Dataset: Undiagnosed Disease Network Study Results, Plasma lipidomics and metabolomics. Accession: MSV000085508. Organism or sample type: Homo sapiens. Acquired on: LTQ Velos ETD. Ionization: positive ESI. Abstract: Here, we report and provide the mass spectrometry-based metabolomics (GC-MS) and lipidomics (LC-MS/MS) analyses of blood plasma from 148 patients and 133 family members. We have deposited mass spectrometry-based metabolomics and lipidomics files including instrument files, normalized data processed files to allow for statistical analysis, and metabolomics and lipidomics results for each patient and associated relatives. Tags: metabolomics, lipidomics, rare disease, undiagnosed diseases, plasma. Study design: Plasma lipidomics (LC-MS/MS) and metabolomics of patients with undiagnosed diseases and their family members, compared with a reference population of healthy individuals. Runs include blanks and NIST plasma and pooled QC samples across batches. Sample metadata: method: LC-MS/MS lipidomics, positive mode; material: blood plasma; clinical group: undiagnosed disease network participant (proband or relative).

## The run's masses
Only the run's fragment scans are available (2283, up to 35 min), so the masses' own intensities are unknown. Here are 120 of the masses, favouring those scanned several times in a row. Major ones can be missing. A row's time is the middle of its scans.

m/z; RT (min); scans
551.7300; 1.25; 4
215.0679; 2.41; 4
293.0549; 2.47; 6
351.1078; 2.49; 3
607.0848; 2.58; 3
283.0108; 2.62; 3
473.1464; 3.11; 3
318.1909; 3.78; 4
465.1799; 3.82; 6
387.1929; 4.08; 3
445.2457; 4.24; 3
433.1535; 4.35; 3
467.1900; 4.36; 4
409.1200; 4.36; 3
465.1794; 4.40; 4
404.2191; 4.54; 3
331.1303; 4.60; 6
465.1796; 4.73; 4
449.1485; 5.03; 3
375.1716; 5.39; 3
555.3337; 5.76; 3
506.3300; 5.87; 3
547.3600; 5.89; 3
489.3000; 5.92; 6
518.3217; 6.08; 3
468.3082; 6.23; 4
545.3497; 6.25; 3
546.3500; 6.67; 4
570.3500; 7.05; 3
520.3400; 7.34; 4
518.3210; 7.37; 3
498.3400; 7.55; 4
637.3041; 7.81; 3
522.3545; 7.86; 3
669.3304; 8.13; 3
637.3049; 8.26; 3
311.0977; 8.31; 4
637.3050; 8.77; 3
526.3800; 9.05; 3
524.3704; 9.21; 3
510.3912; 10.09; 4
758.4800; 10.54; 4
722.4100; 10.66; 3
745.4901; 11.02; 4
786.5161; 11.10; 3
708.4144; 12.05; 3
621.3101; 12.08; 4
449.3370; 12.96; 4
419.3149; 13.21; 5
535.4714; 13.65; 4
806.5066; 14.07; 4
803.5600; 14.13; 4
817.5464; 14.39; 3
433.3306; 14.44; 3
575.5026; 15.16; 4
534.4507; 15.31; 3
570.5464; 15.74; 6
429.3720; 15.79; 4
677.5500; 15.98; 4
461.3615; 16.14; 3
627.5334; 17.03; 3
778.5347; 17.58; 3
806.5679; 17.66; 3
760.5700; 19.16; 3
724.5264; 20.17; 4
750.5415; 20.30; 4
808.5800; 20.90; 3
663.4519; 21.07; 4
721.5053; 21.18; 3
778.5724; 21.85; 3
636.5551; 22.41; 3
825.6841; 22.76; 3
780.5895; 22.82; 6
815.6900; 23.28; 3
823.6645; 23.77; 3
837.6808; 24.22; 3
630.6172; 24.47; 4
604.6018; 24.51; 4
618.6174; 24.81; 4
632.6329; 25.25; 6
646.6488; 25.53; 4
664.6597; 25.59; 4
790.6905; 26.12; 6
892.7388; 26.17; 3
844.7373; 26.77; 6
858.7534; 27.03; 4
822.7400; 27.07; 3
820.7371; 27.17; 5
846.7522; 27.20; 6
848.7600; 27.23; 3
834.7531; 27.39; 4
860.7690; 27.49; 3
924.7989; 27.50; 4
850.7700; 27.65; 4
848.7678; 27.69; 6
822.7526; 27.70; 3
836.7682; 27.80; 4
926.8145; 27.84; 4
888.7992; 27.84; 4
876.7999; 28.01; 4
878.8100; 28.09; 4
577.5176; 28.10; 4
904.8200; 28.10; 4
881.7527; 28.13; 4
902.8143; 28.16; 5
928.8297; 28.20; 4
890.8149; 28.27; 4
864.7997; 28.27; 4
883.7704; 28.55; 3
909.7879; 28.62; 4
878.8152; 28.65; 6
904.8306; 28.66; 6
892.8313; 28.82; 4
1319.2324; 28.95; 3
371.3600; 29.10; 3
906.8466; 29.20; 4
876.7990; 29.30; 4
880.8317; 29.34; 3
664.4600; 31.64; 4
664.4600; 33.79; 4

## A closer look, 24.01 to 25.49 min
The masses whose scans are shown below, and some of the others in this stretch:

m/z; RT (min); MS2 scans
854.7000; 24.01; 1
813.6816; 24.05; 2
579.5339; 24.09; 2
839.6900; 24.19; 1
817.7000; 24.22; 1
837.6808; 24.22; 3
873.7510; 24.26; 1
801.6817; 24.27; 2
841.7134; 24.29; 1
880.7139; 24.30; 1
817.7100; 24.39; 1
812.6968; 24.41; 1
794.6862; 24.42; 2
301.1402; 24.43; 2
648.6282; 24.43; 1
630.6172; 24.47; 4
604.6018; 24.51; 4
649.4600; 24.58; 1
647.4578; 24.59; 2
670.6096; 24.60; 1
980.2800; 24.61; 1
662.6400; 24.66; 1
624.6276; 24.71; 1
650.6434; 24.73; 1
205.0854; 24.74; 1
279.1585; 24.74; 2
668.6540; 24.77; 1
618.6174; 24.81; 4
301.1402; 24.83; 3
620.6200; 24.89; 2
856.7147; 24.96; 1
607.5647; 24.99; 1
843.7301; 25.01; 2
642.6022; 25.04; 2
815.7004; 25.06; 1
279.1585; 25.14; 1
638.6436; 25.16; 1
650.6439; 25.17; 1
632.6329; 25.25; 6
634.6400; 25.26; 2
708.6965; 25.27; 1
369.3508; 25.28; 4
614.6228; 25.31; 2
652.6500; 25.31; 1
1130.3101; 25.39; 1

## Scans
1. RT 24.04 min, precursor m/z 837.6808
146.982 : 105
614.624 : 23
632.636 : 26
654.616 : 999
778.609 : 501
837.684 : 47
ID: Likely the lipid SM 42:1;O2 (C47H95N2O6P, [M+Na]+).
Peak assignments: 146.982 C2H5NaO4P+ | 778.609 C44H86NNaO6P+ loss of C3H9N | 837.684 C47H95N2NaO6P+ precursor

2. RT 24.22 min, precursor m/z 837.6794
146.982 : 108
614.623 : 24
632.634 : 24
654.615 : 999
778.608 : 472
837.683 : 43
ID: Likely the lipid SM 42:1;O2 (C47H95N2O6P, [M+Na]+).
Peak assignments: 146.982 C2H5NaO4P+ | 778.608 C44H86NNaO6P+ loss of C3H9N | 837.683 C47H95N2NaO6P+ precursor

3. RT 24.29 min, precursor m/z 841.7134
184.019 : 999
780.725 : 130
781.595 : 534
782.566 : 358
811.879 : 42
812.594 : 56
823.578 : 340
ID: Ion formula C49H98N2O6P+; adduct and structure open. A better scan would help confirm this. Much of the strong signal is not assigned to this ion.

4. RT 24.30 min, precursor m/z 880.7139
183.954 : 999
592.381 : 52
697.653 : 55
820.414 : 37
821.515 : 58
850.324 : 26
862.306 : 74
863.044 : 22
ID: Best ion formula, uncertain: C52H99NO7P+. A better scan would help confirm this. Much of the strong signal is not assigned to this ion.

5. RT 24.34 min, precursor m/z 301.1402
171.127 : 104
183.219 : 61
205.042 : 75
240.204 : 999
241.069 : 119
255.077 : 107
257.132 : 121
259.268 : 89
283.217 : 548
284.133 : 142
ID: Ion formula C16H22NaO4+; adduct and structure open. Another ion of the same compound would help confirm this.

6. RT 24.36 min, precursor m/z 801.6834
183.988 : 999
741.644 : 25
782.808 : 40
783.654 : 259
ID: Best ion formula, uncertain: C46H94N2O6P+.

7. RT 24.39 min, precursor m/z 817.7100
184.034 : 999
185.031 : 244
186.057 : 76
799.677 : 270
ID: Best ion formula, uncertain: C47H98N2O6P+. A better scan would help confirm this. Much of the strong signal is not assigned to this ion.

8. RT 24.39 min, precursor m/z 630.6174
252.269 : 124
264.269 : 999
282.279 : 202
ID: A weak lead: Cer 42:2;O2, C42H81NO3, [M+H-H2O]+.
Peak assignments: 252.269 C17H34N+ | 264.269 C18H34N+ | 282.279 C18H36NO+

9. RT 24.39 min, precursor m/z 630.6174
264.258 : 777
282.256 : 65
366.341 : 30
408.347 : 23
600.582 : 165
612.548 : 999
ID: Likely inorganic or metal-containing ion.

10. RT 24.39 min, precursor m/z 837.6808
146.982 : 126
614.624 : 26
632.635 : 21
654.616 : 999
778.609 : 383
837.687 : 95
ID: Likely the lipid SM 42:1;O2 (C47H95N2O6P, [M+Na]+).
Peak assignments: 146.982 C2H5NaO4P+ | 778.609 C44H86NNaO6P+ loss of C3H9N | 837.687 C47H95N2NaO6P+ precursor

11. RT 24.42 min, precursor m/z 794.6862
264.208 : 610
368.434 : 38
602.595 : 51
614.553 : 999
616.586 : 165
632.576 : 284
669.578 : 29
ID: Ion formula C48H92NO7+; adduct and structure open. A better scan would help confirm this.
Peak assignments: 264.208 C17H28O2+• | 616.586 C37H78NO5+ | 632.576 C41H76O4+•

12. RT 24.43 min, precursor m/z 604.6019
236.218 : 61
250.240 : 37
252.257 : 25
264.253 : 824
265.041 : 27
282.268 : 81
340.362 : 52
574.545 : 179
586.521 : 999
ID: Ion formula C40H78NO2+; adduct and structure open. A better scan would help confirm this. Much of the strong signal is not assigned to this ion.

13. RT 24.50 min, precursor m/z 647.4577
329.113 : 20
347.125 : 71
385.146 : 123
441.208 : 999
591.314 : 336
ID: Ion formula C42H64O3P+; adduct and structure open. A better scan would help confirm this.

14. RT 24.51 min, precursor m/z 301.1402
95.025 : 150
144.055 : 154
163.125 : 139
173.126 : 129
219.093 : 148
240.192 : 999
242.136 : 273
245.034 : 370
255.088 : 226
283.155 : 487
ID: Ion formula C16H22NaO4+; adduct and structure open. Another ion of the same compound would help confirm this.

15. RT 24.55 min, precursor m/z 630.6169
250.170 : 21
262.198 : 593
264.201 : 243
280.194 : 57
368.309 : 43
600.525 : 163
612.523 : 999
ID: Ion formula C42H80NO2+; adduct and structure open. A better scan would help confirm this. Much of the strong signal is not assigned to this ion.

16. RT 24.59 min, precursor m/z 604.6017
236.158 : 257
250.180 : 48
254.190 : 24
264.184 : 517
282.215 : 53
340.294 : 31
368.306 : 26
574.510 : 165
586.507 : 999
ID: Ion formula C40H78NO2+; adduct and structure open. A better scan would help confirm this. Much of the strong signal is not assigned to this ion.

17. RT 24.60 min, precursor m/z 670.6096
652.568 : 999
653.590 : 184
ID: Best ion formula, uncertain: C42H81NNaO3+. Another ion of the same compound would help confirm this.

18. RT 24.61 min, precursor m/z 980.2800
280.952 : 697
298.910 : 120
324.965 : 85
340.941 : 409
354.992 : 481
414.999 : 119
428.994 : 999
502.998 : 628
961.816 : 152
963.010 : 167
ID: Likely siloxane background ion. A better scan would help confirm this.

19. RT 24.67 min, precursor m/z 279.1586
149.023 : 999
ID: C16H23O4+; most likely C16H22O4 as [M+H]+. No structure assigned. Likely class: Benzene and substituted derivatives.
Peak assignments: 149.023 C8H5O3+
Possible structures for C16H22O4 [M+H]+ (probability): Dibutyl phthalate, CCCCOC(=O)c1ccccc1C(=O)OCCCC, p=0.27 | Diisobutyl phthalate, CC(C)COC(=O)c1ccccc1C(=O)OCC(C)C, p=0.07 | Octyl hydrogen phthalate, CCCCCCCCOC(=O)c1ccccc1C(=O)O, p=0.07 | none of these, p=0.59

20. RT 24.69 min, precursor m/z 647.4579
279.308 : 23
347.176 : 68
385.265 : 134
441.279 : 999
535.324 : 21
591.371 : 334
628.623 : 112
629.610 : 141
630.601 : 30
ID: Ion formula C42H64O3P+; adduct and structure open. A better scan would help confirm this.

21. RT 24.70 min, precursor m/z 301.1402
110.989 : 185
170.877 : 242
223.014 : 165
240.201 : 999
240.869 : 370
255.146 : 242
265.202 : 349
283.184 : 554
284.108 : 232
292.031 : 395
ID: Ion formula C16H22NaO4+; adduct and structure open. Another ion of the same compound would help confirm this.

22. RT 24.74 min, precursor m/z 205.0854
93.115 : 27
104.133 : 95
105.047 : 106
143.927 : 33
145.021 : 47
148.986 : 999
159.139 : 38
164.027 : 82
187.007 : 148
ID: Best ion formula, uncertain: C12H13O3+. A better scan would help confirm this. Much of the strong signal is not assigned to this ion.

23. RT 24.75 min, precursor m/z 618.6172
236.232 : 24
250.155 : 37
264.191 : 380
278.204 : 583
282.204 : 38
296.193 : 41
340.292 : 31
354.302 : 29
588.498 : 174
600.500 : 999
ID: Ion formula C41H80NO2+; adduct and structure open. A better scan would help confirm this. Much of the strong signal is not assigned to this ion.

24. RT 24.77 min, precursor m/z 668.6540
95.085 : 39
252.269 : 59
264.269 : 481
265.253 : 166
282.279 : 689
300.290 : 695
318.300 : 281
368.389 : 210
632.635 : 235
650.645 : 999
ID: Likely the lipid Cer 42:0;O3 (C42H85NO4, [M+H]+).
Peak assignments: 252.269 C17H34N+ | 264.269 C18H34N+ | 265.253 C18H33O+ | 282.279 C18H36NO+ | 300.290 C18H38NO2+ | 318.300 C18H40NO3+ | 368.389 C24H50NO+ | 632.635 C42H82NO2+ loss of 2 H2O | 650.645 C42H84NO3+ loss of H2O

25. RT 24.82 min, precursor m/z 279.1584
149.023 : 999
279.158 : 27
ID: C16H23O4+; most likely C16H22O4 as [M+H]+. No structure assigned. Likely class: Benzene and substituted derivatives.
Peak assignments: 149.023 C8H5O3+ | 279.158 C16H23O4+ precursor
Possible structures for C16H22O4 [M+H]+ (probability): Dibutyl phthalate, CCCCOC(=O)c1ccccc1C(=O)OCCCC, p=0.27 | Octyl hydrogen phthalate, CCCCCCCCOC(=O)c1ccccc1C(=O)O, p=0.07 | Diisobutyl phthalate, CC(C)COC(=O)c1ccccc1C(=O)OCC(C)C, p=0.07 | none of these, p=0.59

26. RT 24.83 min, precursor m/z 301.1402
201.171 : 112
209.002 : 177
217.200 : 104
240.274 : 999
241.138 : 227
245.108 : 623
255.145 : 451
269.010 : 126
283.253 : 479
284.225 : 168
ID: Ion formula C16H22NaO4+; adduct and structure open. Another ion of the same compound would help confirm this.

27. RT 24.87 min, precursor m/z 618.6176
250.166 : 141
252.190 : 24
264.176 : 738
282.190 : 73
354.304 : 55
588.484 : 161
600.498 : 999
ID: Ion formula C41H80NO2+; adduct and structure open. A better scan would help confirm this. Much of the strong signal is not assigned to this ion.

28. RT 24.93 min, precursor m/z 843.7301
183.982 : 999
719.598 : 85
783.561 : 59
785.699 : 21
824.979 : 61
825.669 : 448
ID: Best ion formula, uncertain: C49H100N2O6P+. A better scan would help confirm this. Much of the strong signal is not assigned to this ion.

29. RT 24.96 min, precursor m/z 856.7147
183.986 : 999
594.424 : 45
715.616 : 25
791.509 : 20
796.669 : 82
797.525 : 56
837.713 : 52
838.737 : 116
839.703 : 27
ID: Best ion formula, uncertain: C50H99NO7P+. A better scan would help confirm this. Much of the strong signal is not assigned to this ion.

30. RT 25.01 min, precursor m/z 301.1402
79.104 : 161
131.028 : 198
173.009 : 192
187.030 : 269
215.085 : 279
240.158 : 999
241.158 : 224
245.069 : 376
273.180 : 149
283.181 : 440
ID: Ion formula C16H22NaO4+; adduct and structure open. Another ion of the same compound would help confirm this.

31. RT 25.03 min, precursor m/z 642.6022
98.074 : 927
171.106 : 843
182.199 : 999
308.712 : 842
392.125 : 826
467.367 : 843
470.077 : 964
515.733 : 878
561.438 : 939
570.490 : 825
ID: Best ion formula, uncertain: C39H80NO5+.

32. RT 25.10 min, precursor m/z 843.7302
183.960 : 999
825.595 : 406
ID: Best ion formula, uncertain: C49H100N2O6P+. Much of the strong signal is not assigned to this ion.

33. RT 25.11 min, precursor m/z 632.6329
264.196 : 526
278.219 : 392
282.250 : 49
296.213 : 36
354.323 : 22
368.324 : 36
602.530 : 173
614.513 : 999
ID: Best ion formula, uncertain: C42H82NO2+. A better scan would help confirm this. Much of the strong signal is not assigned to this ion.

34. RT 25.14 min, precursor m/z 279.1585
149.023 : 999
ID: C16H23O4+; most likely C16H22O4 as [M+H]+. No structure assigned.
Peak assignments: 149.023 C8H5O3+
Possible structures for C16H22O4 [M+H]+ (probability): Dibutyl phthalate, CCCCOC(=O)c1ccccc1C(=O)OCCCC, p=0.27 | Octyl hydrogen phthalate, CCCCCCCCOC(=O)c1ccccc1C(=O)O, p=0.07 | Diisobutyl phthalate, CC(C)COC(=O)c1ccccc1C(=O)OCC(C)C, p=0.07 | none of these, p=0.59

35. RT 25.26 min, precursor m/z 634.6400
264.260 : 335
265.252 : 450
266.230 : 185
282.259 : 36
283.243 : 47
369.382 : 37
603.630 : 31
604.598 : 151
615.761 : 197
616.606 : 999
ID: Best ion formula, uncertain: C42H82NO2+. What was isolated is the M+2 isotope of that ion.

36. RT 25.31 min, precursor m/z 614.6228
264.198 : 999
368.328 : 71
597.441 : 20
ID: Ion formula C42H80NO+; adduct and structure open. A better scan would help confirm this. Much of the strong signal is not assigned to this ion.

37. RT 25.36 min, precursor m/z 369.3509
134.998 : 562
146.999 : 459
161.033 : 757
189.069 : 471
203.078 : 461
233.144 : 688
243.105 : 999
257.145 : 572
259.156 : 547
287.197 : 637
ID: Ion formula C27H45+; adduct and structure open. A better scan would help confirm this. Much of the strong signal is not assigned to this ion.

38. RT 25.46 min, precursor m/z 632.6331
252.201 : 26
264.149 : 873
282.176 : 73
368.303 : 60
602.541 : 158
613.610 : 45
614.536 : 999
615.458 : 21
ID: Ion formula C42H82NO2+; adduct and structure open. A better scan would help confirm this. Much of the strong signal is not assigned to this ion.

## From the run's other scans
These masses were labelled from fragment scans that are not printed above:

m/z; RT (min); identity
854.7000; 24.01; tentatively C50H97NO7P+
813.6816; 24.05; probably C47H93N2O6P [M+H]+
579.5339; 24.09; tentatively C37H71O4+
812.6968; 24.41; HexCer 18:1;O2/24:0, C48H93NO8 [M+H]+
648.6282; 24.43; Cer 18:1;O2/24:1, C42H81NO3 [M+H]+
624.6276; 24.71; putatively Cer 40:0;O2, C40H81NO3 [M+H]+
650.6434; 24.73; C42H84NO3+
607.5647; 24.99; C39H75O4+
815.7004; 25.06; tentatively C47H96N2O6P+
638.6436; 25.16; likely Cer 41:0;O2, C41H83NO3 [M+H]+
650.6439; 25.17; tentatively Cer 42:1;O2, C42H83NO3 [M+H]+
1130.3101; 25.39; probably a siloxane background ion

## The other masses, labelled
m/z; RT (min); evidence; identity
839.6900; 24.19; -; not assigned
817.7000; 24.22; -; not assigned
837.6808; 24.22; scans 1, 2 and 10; likely SM 42:1;O2, C47H95N2O6P [M+Na]+
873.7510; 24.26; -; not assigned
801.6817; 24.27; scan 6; tentatively C46H94N2O6P+
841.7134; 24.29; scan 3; probably C49H98N2O6P+ (the spectrum may be mixed)
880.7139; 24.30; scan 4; tentatively C52H99NO7P+ (the spectrum may be mixed)
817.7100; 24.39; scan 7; tentatively C47H98N2O6P+ (the spectrum may be mixed)
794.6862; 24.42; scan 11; probably C48H92NO7+
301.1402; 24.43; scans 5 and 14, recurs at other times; probably C16H22NaO4+ (perhaps background, or a peak's tail)
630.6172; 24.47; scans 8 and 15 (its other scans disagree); tentatively Cer 42:2;O2, C42H81NO3 [M+H-H2O]+
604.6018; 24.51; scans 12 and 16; probably C40H78NO2+ (the spectrum may be mixed)
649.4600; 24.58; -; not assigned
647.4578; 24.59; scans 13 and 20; probably C42H64O3P+
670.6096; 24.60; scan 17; tentatively C42H81NNaO3+
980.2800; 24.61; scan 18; probably a siloxane background ion
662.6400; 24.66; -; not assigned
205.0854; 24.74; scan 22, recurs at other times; tentatively C12H13O3+ (the spectrum may be mixed) (perhaps background, or a peak's tail)
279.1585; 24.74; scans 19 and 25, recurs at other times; probably C16H22O4 [M+H]+ (perhaps background, or a peak's tail)
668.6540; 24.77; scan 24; likely Cer 42:0;O3, C42H85NO4 [M+H]+
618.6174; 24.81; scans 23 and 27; probably C41H80NO2+ (the spectrum may be mixed)
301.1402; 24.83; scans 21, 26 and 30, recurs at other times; probably C16H22NaO4+ (perhaps background, or a peak's tail)
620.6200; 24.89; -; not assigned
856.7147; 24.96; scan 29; tentatively C50H99NO7P+ (the spectrum may be mixed)
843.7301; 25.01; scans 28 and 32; tentatively C49H100N2O6P+ (the spectrum may be mixed)
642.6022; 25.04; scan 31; tentatively C39H80NO5+
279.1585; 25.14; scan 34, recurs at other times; probably C16H22O4 [M+H]+ (perhaps background, or a peak's tail)
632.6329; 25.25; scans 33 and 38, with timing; probably [M+H-H2O]+ of the molecule that gives 650.6439 (tentatively Cer 42:1;O2)
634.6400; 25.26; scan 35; perhaps an isotope peak of C42H82NO2+
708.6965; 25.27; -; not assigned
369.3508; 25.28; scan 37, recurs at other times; probably C27H45+ (the spectrum may be mixed) (perhaps background, or a peak's tail)
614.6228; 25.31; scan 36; probably C42H80NO+ (the spectrum may be mixed)
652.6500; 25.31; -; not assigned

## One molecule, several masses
- At 25.17 min, 2 masses probably come from one molecule, tentatively Cer 42:1;O2 (C42H83NO3): 650.6439 [M+H]+ and 632.6329 [M+H-H2O]+.